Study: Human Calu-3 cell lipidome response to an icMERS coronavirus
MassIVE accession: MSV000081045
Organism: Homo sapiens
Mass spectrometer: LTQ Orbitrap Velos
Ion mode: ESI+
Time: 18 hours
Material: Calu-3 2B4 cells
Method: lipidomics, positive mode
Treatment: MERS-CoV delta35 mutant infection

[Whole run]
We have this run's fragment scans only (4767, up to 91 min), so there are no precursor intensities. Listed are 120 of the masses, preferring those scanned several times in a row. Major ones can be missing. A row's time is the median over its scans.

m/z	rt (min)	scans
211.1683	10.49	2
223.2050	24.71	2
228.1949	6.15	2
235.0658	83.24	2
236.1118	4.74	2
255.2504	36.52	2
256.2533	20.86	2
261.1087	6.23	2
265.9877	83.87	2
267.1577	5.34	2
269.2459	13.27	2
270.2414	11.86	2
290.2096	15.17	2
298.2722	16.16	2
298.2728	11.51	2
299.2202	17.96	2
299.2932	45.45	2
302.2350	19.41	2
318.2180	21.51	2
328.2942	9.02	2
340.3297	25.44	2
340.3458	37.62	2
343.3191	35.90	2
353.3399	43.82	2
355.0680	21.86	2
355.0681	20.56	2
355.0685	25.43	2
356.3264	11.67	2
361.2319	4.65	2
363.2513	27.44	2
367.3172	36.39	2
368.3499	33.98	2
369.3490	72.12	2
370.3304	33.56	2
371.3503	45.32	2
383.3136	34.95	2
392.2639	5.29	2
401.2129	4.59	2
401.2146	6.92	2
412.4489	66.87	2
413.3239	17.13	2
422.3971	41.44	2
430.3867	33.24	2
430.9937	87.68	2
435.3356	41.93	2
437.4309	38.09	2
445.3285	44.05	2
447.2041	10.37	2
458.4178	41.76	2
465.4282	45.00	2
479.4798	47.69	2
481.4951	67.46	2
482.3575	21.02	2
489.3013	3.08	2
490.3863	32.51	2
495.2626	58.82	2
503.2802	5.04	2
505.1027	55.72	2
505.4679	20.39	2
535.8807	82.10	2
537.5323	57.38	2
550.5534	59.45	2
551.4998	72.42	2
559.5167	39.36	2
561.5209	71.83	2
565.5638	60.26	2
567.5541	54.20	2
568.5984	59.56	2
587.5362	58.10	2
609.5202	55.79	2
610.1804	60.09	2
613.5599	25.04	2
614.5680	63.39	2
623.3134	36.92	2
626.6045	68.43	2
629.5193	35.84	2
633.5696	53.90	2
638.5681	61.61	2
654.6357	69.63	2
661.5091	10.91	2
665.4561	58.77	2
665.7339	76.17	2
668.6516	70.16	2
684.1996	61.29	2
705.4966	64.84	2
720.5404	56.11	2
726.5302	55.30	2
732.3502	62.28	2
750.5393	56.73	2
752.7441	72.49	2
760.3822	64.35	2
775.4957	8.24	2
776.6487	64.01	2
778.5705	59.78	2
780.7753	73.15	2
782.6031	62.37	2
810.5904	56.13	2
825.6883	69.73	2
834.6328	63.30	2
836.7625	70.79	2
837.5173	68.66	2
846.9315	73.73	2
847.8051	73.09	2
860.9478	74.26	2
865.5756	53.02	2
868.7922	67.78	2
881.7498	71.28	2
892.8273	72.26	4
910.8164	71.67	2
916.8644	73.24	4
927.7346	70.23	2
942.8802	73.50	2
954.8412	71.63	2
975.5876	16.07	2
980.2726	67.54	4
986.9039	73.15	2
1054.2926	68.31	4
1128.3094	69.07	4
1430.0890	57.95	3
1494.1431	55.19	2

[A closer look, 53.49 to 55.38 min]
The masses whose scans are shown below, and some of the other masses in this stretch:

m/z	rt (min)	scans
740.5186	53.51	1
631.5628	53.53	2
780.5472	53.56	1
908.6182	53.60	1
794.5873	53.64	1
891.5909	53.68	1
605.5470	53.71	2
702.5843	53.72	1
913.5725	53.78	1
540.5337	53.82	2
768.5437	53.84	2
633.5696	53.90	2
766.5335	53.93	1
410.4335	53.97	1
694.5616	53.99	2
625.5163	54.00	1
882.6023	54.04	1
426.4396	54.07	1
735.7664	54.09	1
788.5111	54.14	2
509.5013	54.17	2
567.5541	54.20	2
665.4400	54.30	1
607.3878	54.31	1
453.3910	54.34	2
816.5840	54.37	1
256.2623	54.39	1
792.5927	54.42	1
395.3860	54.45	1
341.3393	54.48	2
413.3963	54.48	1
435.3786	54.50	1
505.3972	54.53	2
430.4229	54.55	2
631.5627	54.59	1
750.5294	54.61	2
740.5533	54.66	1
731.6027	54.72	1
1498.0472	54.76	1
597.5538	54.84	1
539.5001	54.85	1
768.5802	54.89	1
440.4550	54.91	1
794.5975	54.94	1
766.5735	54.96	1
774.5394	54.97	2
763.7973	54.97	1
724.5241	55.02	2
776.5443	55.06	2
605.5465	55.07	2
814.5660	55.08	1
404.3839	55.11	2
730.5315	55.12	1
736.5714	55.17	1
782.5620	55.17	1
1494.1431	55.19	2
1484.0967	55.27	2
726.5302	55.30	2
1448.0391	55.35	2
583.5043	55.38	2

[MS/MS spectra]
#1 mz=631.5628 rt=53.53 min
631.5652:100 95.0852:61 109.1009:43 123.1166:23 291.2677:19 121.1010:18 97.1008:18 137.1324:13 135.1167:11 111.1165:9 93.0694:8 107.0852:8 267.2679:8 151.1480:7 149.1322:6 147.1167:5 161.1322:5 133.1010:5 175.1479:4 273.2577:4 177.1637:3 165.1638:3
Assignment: Best ion formula, uncertain: C41H75O4+.
Annotated peaks:
93.0694: C7H9+
95.0852: C7H11+
97.1008: C7H13+
107.0852: C8H11+
109.1009: C8H13+
111.1165: C8H15+
121.1010: C9H13+
123.1166: C9H15+
133.1010: C10H13+
135.1167: C10H15+
137.1324: C10H17+
147.1167: C11H15+
149.1322: C11H17+
151.1480: C11H19+
161.1322: C12H17+
165.1638: C12H21+
175.1479: C13H19+
177.1637: C13H21+
267.2679: C18H35O+
273.2577: C20H33+
291.2677: C20H35O+
631.5652: precursor

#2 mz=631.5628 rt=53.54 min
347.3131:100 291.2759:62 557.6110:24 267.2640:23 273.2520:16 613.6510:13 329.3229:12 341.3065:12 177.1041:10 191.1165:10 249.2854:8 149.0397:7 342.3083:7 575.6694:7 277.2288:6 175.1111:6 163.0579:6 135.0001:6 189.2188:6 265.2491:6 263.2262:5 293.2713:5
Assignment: Composition C41H75O4+; not identified further. A better scan would help confirm this.

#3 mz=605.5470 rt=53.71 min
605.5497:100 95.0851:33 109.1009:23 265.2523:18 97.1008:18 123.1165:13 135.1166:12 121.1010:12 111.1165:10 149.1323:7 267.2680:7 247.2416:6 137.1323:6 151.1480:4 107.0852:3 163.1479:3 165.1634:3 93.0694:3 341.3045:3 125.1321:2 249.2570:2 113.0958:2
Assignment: Composition C39H73O4+; not identified further.
Annotated peaks:
93.0694: C7H9+
95.0851: C7H11+
97.1008: C7H13+
107.0852: C8H11+
109.1009: C8H13+
111.1165: C8H15+
113.0958: C7H13O+
121.1010: C9H13+
123.1165: C9H15+
125.1321: C9H17+
135.1166: C10H15+
137.1323: C10H17+
149.1323: C11H17+
151.1480: C11H19+
163.1479: C12H19+
165.1634: C12H21+
247.2416: C18H31+
249.2570: C18H33+
265.2523: C18H33O+
267.2680: C18H35O+
341.3045: C21H41O3+
605.5497: precursor

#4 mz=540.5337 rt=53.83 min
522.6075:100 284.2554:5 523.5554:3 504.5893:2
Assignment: Likely inorganic or metal-containing ion.

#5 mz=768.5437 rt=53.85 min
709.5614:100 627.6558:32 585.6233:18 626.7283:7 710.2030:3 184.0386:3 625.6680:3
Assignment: Best ion formula, uncertain: C41H80NNaO8P+. A better scan would help confirm this.

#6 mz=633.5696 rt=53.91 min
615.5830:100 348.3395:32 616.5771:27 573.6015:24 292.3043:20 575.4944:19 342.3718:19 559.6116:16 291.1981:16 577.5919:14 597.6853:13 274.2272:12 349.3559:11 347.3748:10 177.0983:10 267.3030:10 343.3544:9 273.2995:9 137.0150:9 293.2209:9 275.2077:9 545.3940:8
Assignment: Best ion formula, uncertain: C41H75O4+. What was isolated is the M+2 isotope of that ion.

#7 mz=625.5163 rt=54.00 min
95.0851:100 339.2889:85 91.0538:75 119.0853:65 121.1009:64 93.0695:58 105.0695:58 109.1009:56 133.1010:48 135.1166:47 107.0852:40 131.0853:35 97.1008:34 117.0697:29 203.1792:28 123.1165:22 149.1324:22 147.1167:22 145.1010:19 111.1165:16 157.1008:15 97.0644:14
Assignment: C41H69O4+; most likely C41H70O5 as [M+H-H2O]+. No structure assigned. Class: Glycerolipids.
Annotated peaks:
91.0538: C7H7+
93.0695: C7H9+
95.0851: C7H11+
97.0644: C6H9O+
97.1008: C7H13+
105.0695: C8H9+
107.0852: C8H11+
109.1009: C8H13+
111.1165: C8H15+
117.0697: C9H9+
119.0853: C9H11+
121.1009: C9H13+
123.1165: C9H15+
131.0853: C10H11+
133.1010: C10H13+
135.1166: C10H15+
145.1010: C11H13+
147.1167: C11H15+
149.1324: C11H17+
157.1008: C12H13+
203.1792: C15H23+
339.2889: C21H39O3+

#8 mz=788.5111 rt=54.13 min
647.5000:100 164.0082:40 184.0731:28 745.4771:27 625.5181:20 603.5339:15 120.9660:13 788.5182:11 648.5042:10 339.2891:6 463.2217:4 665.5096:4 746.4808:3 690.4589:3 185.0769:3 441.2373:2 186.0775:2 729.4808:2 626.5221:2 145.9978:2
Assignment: Best ion formula, uncertain: C43H76NNaO8P+.
Annotated peaks:
164.0082: C2H8NNaO4P+
339.2891: C21H39O3+
647.5000: C41H68NaO4+
745.4771: C41H71NaO8P+ (loss of C2H5N)
788.5182: precursor

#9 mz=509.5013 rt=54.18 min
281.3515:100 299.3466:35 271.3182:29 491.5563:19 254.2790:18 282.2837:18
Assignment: Composition C32H65N2O2+; not identified further. A better scan would help confirm this. Much of the strong signal is not assigned to this ion.

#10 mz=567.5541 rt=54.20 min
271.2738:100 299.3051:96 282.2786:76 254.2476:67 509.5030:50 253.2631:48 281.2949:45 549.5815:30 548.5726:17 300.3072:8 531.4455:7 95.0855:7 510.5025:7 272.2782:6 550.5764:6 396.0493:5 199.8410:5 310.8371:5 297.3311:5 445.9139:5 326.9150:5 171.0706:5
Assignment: Likely inorganic or metal-containing ion. A better scan would help confirm this.

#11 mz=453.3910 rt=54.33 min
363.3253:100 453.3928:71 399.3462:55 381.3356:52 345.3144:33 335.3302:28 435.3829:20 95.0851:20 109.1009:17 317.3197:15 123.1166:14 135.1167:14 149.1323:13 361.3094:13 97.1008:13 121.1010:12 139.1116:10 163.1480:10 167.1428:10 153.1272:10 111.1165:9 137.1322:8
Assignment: Composition C28H53O4+; not identified further.
Annotated peaks:
95.0851: C7H11+
97.1008: C7H13+
109.1009: C8H13+
111.1165: C8H15+
121.1010: C9H13+
123.1166: C9H15+
135.1167: C10H15+
137.1322: C10H17+
139.1116: C9H15O+
149.1323: C11H17+
153.1272: C10H17O+
163.1480: C12H19+
167.1428: C11H19O+
317.3197: C23H41+
335.3302: C23H43O+
363.3253: C24H43O2+ (loss of C4H10O2)
381.3356: C24H45O3+ (loss of C4H8O)
399.3462: C24H47O4+ (loss of C4H6)
435.3829: C28H51O3+ (loss of H2O)
453.3928: precursor

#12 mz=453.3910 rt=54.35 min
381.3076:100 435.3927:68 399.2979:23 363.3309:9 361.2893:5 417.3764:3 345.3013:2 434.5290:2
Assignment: Best ion formula, uncertain: C28H53O4+. A better scan would help confirm this. Much of the strong signal is not assigned to this ion.

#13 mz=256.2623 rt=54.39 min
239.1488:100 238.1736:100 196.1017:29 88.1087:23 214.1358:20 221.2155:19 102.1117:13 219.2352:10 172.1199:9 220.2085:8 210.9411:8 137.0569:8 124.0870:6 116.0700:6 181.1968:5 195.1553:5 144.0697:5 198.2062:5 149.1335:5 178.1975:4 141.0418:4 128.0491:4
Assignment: Unknown.

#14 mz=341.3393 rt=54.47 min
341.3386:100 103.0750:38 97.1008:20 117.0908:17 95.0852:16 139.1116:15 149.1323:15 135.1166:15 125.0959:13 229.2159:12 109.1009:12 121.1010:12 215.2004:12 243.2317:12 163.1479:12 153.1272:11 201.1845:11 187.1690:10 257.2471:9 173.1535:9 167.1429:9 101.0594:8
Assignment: Formula C22H44O2, ion [M+H]+. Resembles behenic-acid (CCCCCCCCCCCCCCCCCCCCCC(=O)O) but not peak for peak; possibly an isomer. Branching and double-bond position are not determined by this spectrum.
Annotated peaks:
95.0852: C7H11+
97.1008: C7H13+
101.0594: C5H9O2+
103.0750: C5H11O2+
109.1009: C8H13+
117.0908: C6H13O2+
121.1010: C9H13+
125.0959: C8H13O+
135.1166: C10H15+
139.1116: C9H15O+
149.1323: C11H17+
153.1272: C10H17O+
163.1479: C12H19+
167.1429: C11H19O+
173.1535: C10H21O2+
187.1690: C11H23O2+
201.1845: C12H25O2+
215.2004: C13H27O2+
229.2159: C14H29O2+
341.3386: precursor

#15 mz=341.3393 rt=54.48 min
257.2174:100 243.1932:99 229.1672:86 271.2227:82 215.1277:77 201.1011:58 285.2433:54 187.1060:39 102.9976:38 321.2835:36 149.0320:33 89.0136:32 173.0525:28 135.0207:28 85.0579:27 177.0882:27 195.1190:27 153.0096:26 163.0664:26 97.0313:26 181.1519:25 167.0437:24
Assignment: Best ion formula, uncertain: C22H45O2+. Much of the strong signal is not assigned to this ion.

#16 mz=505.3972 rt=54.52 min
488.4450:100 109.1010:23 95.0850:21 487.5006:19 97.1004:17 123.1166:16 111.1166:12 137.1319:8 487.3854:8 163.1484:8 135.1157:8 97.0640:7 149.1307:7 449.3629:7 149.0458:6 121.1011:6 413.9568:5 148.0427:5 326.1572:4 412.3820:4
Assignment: Fragments with one fitting formula: 163.1484 C12H19+, 149.0458 C6H5N4O+, 137.1319 C10H17+, 123.1166 C9H15+, 121.1011 C9H13+, 111.1166 C8H15+, 109.1010 C8H13+, 97.1004 C7H13+, 95.0850 C7H11+.

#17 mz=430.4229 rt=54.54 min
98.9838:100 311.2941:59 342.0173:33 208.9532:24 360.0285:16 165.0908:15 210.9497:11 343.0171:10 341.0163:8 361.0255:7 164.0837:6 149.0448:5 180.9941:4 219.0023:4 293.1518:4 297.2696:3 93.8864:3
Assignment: Best ion formula, uncertain: C26H56NO3+. This ion alone may not settle the call. Much of the strong signal is not assigned to this ion.

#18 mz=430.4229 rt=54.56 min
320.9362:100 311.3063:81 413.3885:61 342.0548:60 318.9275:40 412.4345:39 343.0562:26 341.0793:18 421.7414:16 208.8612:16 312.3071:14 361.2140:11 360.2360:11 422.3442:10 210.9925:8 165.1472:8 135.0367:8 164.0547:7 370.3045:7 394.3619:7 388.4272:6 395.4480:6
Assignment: Best ion formula, uncertain: C26H56NO3+. Much of the strong signal is not assigned to this ion.

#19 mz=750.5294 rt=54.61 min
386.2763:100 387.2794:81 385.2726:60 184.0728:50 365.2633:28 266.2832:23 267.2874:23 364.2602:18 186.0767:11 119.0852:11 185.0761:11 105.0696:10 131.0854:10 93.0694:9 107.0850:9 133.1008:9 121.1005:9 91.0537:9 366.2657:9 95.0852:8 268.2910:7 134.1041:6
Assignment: Fragments with one fitting formula: 133.1008 C10H13+, 131.0854 C10H11+, 121.1005 C9H13+, 119.0852 C9H11+, 107.0850 C8H11+, 105.0696 C8H9+, 95.0852 C7H11+, 93.0694 C7H9+, 91.0537 C7H7+.

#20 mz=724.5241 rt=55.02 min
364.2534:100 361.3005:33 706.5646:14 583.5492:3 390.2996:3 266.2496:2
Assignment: Best ion formula, uncertain: C41H75NO7P+.

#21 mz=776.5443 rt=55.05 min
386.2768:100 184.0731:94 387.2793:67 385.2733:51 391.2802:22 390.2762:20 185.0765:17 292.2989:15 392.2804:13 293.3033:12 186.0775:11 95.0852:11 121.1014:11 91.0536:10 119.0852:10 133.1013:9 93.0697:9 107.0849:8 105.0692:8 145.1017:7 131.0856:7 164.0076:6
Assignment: Fragments with one fitting formula: 133.1013 C10H13+, 131.0856 C10H11+, 121.1014 C9H13+, 119.0852 C9H11+, 107.0849 C8H11+, 105.0692 C8H9+, 95.0852 C7H11+, 93.0697 C7H9+, 91.0536 C7H7+.

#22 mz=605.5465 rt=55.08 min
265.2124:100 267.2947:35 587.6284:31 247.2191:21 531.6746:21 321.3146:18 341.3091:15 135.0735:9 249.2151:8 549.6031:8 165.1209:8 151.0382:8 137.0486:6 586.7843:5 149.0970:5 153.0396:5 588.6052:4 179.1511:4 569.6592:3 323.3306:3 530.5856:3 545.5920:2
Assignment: Composition C39H73O4+; not identified further. A better scan would help confirm this.

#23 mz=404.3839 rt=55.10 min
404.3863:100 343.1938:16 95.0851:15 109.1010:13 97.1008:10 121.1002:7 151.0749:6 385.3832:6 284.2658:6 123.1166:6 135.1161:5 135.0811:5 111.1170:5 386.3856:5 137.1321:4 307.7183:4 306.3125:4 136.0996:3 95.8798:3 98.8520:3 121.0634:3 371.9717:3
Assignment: Fragments with one fitting formula: 137.1321 C10H17+, 135.1161 C10H15+, 123.1166 C9H15+, 111.1170 C8H15+, 109.1010 C8H13+, 97.1008 C7H13+, 95.0851 C7H11+.

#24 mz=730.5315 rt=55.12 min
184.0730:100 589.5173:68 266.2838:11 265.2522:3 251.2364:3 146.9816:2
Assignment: Composition C40H77NO8P+; not identified further.
Annotated peaks:
184.0730: C5H15NO4P+
266.2838: C18H36N+
589.5173: C38H69O4+

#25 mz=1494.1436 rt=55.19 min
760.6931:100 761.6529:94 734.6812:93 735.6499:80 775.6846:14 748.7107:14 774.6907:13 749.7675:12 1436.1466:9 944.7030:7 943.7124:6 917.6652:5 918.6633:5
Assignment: Best ion formula, uncertain: C80H164N2NaO16P2+. This ion alone may not settle the call. Much of the strong signal is not assigned to this ion.

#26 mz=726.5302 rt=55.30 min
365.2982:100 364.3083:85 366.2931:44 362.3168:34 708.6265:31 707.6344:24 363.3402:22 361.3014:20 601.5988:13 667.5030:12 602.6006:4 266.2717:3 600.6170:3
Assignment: Best ion formula, uncertain: C41H75NO7P+. What was isolated is the M+2 isotope of that ion.

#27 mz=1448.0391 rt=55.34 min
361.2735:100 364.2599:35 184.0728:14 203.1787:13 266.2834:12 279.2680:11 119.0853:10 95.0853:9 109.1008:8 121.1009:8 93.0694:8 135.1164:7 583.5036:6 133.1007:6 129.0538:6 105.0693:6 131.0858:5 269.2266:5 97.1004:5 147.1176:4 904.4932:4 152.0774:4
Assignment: A weak lead: PE O-36:5, C41H74NO7P, [2M+H]+. This ion alone may not settle the call.
Annotated peaks:
93.0694: C7H9+
95.0853: C7H11+
97.1004: C7H13+
105.0693: C8H9+
109.1008: C8H13+
119.0853: C9H11+
121.1009: C9H13+
129.0538: C6H9O3+
131.0858: C10H11+
133.1007: C10H13+
135.1164: C10H15+
147.1176: C11H15+
184.0728: C5H15NO4P+
203.1787: C15H23+
266.2834: C18H36N+
279.2680: C19H35O+
361.2735: C23H37O3+
364.2599: C18H39NO4P+

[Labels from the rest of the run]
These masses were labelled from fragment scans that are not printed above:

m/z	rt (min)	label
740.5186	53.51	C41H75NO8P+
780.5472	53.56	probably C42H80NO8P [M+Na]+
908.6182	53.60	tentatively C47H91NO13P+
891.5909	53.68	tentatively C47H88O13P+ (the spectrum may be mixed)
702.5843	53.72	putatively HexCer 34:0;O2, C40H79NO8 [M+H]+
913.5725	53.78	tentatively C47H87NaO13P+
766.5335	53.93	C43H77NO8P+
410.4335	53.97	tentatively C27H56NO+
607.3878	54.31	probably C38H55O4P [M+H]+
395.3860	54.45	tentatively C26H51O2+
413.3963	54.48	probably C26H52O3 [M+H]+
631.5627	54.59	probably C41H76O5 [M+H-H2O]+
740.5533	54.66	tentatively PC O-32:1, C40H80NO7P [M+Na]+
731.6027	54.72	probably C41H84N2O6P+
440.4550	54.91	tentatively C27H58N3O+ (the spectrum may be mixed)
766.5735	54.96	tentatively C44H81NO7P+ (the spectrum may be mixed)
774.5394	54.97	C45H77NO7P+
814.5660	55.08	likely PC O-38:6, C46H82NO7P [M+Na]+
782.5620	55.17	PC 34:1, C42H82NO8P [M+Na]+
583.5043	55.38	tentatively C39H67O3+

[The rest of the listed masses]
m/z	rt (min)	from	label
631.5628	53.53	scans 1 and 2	tentatively C41H75O4+
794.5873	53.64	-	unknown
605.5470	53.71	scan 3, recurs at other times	C39H73O4+ (perhaps background, or a peak's tail)
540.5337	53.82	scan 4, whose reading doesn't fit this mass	unknown
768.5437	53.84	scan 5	tentatively C41H80NNaO8P+
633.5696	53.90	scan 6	perhaps an isotope peak of C41H75O4+
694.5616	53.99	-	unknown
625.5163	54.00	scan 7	probably C41H70O5 [M+H-H2O]+
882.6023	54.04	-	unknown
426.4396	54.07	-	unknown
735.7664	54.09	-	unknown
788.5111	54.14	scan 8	tentatively C43H76NNaO8P+
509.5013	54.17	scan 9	probably C32H65N2O2+ (the spectrum may be mixed)
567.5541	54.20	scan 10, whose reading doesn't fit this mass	unknown
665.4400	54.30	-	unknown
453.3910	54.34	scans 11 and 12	C28H53O4+
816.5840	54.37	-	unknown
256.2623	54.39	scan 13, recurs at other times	unknown (perhaps background, or a peak's tail)
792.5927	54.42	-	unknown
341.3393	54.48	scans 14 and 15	tentatively behenic-acid or an isomer, C22H44O2 [M+H]+
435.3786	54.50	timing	probably [M+Na]+ of the molecule that gives 413.3963 (C26H52O3)
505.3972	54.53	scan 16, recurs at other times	unknown (perhaps background, or a peak's tail)
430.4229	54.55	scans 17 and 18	tentatively C26H56NO3+ (the spectrum may be mixed)
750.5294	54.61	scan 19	unknown
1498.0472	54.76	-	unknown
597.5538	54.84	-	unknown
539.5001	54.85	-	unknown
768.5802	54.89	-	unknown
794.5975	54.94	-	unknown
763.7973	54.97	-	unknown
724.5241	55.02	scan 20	tentatively C41H75NO7P+
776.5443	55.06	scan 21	unknown
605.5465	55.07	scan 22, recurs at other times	probably C39H73O4+ (perhaps background, or a peak's tail)
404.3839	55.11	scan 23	unknown
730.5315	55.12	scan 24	C40H77NO8P+
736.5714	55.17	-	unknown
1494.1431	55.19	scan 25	tentatively C80H164N2NaO16P2+ (the spectrum may be mixed)
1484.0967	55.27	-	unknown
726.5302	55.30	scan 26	perhaps an isotope peak of C41H75NO7P+
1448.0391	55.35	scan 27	tentatively PE O-36:5, C41H74NO7P [2M+H]+

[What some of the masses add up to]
- At 54.48 min, 2 masses probably come from one molecule, C26H52O3: 413.3963 [M+H]+ and 435.3786 [M+Na]+.